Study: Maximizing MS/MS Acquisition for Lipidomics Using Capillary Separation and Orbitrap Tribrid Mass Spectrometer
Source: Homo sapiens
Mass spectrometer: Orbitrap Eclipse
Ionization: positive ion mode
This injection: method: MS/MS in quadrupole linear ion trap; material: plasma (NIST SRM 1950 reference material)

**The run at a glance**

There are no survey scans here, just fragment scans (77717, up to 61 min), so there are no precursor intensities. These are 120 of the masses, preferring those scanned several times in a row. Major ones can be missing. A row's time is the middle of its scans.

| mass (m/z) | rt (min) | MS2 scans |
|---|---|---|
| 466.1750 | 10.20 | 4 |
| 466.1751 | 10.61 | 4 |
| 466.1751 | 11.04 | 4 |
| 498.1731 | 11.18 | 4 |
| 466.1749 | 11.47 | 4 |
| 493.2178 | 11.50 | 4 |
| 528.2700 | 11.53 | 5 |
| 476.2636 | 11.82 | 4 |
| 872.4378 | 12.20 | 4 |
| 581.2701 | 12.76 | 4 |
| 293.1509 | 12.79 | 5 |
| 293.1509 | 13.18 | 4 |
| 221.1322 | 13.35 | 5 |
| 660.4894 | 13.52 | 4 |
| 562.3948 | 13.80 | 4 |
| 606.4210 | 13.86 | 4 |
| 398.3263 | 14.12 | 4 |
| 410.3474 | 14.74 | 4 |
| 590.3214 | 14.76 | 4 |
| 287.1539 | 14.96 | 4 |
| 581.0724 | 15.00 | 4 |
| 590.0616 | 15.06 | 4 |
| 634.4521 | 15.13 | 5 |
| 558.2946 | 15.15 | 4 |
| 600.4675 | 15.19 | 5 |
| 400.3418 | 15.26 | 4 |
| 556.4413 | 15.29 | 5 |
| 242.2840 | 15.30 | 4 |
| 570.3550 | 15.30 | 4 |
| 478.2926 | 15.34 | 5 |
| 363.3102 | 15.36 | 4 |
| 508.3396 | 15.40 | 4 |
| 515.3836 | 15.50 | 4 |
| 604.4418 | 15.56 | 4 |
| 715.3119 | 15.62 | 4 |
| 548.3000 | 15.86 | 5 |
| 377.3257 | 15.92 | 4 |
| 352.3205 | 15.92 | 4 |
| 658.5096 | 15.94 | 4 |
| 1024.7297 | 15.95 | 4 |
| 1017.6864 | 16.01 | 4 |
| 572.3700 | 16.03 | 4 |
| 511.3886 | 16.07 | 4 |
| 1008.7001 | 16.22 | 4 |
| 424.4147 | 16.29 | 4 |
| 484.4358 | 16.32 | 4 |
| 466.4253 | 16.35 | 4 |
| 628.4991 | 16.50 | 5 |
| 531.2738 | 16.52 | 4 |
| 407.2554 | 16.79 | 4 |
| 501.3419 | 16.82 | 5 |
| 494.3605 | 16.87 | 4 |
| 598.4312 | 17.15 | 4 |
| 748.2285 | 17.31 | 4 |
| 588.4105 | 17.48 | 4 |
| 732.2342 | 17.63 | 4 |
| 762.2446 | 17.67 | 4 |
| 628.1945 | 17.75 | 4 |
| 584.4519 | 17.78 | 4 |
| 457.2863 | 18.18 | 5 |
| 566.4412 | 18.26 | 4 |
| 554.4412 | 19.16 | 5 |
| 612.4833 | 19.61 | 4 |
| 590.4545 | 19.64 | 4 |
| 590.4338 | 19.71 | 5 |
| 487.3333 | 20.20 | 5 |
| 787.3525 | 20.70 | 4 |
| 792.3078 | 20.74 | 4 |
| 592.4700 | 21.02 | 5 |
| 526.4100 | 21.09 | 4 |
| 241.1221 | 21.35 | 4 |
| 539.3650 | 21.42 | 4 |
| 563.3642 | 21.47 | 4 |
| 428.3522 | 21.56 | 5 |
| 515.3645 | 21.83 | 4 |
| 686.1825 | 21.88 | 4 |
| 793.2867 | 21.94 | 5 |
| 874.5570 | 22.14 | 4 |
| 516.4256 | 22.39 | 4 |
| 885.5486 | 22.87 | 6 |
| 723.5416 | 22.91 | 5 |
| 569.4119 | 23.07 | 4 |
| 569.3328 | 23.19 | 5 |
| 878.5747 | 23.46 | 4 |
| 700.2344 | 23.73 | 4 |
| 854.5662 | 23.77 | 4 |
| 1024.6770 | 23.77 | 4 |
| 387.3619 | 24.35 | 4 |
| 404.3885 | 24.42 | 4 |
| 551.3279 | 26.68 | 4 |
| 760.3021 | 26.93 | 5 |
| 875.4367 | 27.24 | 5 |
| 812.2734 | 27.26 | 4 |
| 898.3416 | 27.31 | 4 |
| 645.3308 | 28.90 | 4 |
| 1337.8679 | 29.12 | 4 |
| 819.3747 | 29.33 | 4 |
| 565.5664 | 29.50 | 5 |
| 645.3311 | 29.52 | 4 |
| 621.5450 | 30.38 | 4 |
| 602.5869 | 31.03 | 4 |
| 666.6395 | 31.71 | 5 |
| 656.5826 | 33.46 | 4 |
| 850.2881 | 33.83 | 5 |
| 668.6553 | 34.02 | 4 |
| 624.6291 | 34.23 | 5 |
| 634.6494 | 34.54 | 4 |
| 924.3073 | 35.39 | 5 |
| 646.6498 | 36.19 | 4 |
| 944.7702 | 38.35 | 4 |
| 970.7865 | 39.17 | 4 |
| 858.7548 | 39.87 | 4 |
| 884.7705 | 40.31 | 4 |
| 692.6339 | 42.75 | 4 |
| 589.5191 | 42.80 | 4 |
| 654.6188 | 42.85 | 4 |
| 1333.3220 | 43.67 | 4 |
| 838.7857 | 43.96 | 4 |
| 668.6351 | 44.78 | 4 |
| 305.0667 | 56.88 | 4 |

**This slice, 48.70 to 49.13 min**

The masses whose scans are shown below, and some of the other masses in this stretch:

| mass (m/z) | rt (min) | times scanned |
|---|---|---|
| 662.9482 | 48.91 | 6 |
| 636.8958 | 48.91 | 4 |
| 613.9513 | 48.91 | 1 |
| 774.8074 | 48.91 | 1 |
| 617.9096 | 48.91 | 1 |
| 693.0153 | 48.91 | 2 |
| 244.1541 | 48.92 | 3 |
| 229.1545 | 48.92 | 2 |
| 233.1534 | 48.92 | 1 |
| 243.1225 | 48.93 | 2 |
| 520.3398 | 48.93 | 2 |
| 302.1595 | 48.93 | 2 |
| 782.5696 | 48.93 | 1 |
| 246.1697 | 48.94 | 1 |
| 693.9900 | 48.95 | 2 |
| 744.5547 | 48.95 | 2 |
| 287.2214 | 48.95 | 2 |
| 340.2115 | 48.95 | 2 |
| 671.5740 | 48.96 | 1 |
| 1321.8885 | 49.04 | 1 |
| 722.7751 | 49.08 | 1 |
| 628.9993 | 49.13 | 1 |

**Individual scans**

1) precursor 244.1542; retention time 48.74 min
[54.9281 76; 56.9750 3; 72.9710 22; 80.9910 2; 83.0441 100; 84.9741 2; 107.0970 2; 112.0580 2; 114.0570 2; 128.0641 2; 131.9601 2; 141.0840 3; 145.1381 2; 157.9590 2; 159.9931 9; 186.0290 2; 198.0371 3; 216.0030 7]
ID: Ion formula C12H22NO4+; adduct and structure open. A better scan would help confirm this. Much of the strong signal is not assigned to this ion.

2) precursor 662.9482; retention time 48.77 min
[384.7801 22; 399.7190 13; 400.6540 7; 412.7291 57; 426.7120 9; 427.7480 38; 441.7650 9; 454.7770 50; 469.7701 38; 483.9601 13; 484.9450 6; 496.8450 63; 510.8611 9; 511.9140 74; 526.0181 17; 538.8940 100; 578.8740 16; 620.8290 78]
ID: Reads as inorganic or metal-containing ion.

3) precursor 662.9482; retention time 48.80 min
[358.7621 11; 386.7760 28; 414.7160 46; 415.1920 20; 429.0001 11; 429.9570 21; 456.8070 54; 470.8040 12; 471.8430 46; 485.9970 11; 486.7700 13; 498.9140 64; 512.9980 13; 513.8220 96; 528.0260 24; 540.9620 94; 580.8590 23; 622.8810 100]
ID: Reads as inorganic or metal-containing ion.

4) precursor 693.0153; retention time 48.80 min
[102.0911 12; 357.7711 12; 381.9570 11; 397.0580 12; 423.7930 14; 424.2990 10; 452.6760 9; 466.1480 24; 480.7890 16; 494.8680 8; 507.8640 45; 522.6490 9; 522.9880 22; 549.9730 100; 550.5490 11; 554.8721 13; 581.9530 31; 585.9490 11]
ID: Reads as inorganic or metal-containing ion.

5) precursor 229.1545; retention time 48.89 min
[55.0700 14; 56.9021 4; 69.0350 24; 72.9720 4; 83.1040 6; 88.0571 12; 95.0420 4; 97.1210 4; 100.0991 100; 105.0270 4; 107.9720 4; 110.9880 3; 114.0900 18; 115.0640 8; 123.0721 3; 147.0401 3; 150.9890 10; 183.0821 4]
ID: Best ion formula, uncertain: C11H21N2O3+. A better scan would help confirm this.
Peak formulas, by exact mass:
114.0900: C6H12NO+

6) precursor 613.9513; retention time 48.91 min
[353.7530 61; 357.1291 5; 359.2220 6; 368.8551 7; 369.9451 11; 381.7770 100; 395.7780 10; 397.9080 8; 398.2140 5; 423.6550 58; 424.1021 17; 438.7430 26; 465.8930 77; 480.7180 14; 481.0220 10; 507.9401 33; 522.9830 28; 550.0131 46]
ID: Reads as inorganic or metal-containing ion.

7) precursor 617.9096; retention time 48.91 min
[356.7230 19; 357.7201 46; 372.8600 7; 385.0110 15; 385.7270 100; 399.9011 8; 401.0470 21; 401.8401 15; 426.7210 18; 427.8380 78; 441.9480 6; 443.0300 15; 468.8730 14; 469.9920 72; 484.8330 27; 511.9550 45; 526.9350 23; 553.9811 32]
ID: Reads as inorganic or metal-containing ion.

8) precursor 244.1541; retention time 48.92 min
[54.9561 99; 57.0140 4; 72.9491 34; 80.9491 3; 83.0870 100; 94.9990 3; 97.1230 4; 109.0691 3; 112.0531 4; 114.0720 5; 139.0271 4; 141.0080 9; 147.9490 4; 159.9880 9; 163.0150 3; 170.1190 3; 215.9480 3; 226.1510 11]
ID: Ion formula C12H22NO4+; adduct and structure open. A better scan would help confirm this. Much of the strong signal is not assigned to this ion.

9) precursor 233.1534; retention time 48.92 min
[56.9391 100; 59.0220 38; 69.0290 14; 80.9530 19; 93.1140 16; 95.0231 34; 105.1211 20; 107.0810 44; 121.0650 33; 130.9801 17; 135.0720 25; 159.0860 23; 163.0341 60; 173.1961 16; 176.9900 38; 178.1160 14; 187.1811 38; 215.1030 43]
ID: Formula: undetermined. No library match.

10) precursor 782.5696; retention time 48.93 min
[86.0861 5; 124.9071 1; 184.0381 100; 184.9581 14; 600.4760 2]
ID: Likely the lipid PC 36:4 (C44H80NO8P, [M+H]+).
Peak formulas, by exact mass:
184.0381: C11H6NO2+

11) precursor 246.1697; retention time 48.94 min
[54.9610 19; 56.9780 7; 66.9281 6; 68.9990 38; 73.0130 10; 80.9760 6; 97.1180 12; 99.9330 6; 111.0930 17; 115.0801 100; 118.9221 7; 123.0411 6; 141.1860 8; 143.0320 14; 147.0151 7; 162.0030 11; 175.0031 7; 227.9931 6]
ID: Best ion formula, uncertain: C12H24NO4+. Much of the strong signal is not assigned to this ion.

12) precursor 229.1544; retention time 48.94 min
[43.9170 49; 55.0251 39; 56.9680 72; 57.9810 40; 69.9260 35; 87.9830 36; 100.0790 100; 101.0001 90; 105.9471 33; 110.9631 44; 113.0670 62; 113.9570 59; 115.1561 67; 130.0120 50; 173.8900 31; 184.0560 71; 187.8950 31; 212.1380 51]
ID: Best ion formula, uncertain: C11H21N2O3+. A better scan would help confirm this. Much of the strong signal is not assigned to this ion.

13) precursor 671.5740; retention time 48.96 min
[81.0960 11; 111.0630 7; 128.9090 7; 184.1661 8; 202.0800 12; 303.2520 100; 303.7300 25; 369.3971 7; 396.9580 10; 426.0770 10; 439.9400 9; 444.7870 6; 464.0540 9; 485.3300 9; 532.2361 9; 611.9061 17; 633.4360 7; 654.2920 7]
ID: Best ion formula, uncertain: C45H76NaO2+. Another ion of the same compound would help confirm this.

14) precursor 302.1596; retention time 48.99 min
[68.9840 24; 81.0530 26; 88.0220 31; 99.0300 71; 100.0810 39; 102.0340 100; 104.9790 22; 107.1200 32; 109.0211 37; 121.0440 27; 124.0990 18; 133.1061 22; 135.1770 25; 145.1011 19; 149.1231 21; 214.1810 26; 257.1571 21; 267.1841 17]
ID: Ion formula C14H24NO6+; adduct and structure open. A better scan would help confirm this. Much of the strong signal is not assigned to this ion.

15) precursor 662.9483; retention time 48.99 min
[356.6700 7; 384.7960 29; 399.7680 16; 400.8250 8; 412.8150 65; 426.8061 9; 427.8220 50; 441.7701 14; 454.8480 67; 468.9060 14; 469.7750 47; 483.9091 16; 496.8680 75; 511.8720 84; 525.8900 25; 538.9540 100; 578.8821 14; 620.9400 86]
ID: Reads as inorganic or metal-containing ion.

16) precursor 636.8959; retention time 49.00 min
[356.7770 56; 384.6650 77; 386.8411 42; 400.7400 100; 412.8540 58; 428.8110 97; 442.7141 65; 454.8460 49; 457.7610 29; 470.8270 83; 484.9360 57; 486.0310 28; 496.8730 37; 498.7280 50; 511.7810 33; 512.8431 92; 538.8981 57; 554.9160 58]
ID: Reads as inorganic or metal-containing ion.

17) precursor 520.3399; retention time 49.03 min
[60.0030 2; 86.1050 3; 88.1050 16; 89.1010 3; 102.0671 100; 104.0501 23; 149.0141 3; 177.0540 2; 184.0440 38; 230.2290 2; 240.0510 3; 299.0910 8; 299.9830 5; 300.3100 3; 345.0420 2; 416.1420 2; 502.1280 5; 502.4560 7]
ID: Best ion formula, uncertain: C26H51NO7P+.
Peak formulas, by exact mass:
104.0501: C7H6N+

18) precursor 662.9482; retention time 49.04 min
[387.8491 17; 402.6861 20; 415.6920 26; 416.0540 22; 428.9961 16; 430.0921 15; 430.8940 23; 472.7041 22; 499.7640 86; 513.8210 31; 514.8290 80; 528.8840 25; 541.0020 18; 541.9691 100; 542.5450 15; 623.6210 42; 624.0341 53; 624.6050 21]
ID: Reads as inorganic or metal-containing ion.

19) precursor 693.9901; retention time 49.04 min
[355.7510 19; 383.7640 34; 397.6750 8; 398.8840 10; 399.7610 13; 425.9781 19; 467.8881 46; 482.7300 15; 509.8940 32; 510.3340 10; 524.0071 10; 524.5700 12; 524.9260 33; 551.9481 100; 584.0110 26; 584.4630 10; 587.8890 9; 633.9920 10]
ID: Reads as inorganic or metal-containing ion.

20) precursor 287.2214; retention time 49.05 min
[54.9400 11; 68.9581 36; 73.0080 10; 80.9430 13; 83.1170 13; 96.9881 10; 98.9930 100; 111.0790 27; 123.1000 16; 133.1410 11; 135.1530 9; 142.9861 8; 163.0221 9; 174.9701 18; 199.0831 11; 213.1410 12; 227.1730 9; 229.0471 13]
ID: Best ion formula, uncertain: C16H31O4+. A better scan would help confirm this. Much of the strong signal is not assigned to this ion.

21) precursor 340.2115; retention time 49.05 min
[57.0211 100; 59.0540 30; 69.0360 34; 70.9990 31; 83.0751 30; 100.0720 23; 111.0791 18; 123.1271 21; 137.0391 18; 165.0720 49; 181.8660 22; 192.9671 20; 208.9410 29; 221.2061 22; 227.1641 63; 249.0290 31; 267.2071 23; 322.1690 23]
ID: Best ion formula, uncertain: C18H30NO5+.

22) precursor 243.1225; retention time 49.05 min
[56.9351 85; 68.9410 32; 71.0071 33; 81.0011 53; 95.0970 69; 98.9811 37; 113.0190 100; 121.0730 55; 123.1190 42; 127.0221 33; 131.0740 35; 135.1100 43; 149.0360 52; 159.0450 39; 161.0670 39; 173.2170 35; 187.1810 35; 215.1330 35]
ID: Best ion formula, uncertain: C12H19O5+. Another ion of the same compound would help confirm this. Much of the strong signal is not assigned to this ion.

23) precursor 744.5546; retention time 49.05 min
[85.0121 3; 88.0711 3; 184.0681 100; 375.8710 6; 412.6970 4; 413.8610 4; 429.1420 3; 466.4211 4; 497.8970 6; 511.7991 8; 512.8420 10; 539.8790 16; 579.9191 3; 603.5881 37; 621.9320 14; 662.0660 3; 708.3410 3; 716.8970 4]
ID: Best ion formula, uncertain: C41H79NO8P+. Much of the strong signal is not assigned to this ion.

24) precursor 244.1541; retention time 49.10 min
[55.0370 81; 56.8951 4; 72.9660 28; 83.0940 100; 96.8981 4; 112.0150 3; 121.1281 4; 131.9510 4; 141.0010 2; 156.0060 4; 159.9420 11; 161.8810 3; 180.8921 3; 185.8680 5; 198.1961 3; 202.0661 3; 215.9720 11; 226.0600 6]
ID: Ion formula C12H22NO4+; adduct and structure open. A better scan would help confirm this. Much of the strong signal is not assigned to this ion.

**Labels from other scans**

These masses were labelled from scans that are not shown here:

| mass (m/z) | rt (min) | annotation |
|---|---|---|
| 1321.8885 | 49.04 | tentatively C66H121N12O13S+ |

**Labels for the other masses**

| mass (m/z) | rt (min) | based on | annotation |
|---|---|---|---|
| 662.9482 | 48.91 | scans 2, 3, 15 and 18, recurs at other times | probably an inorganic or metal-containing ion (perhaps background, or a peak's tail) |
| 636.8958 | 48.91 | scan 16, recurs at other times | probably an inorganic or metal-containing ion (perhaps background, or a peak's tail) |
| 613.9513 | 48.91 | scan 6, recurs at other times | probably an inorganic or metal-containing ion (perhaps background, or a peak's tail) |
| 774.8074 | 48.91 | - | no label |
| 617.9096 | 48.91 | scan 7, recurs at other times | probably an inorganic or metal-containing ion (perhaps background, or a peak's tail) |
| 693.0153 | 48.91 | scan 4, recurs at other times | probably an inorganic or metal-containing ion (perhaps background, or a peak's tail) |
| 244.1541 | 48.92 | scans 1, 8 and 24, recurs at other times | probably C12H22NO4+ (the spectrum may be mixed) (perhaps background, or a peak's tail) |
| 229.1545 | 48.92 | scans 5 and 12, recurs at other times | tentatively C11H21N2O3+ (perhaps background, or a peak's tail) |
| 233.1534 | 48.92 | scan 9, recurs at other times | no label (perhaps background, or a peak's tail) |
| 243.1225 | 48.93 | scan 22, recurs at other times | tentatively C12H19O5+ (the spectrum may be mixed) (perhaps background, or a peak's tail) |
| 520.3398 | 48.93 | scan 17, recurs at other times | tentatively C26H51NO7P+ (perhaps background, or a peak's tail) |
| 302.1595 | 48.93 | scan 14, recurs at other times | probably C14H24NO6+ (the spectrum may be mixed) (perhaps background, or a peak's tail) |
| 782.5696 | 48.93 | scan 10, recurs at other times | likely PC 36:4, C44H80NO8P [M+H]+ (perhaps background, or a peak's tail) |
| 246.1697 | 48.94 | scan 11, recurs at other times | tentatively C12H24NO4+ (the spectrum may be mixed) (perhaps background, or a peak's tail) |
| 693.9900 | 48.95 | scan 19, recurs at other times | probably an inorganic or metal-containing ion (perhaps background, or a peak's tail) |
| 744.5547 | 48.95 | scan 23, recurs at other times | tentatively C41H79NO8P+ (the spectrum may be mixed) (perhaps background, or a peak's tail) |
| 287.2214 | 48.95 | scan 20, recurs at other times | tentatively C16H31O4+ (the spectrum may be mixed) (perhaps background, or a peak's tail) |
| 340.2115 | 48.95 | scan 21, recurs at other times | tentatively C18H30NO5+ (perhaps background, or a peak's tail) |
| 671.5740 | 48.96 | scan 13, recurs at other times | tentatively C45H76NaO2+ (perhaps background, or a peak's tail) |
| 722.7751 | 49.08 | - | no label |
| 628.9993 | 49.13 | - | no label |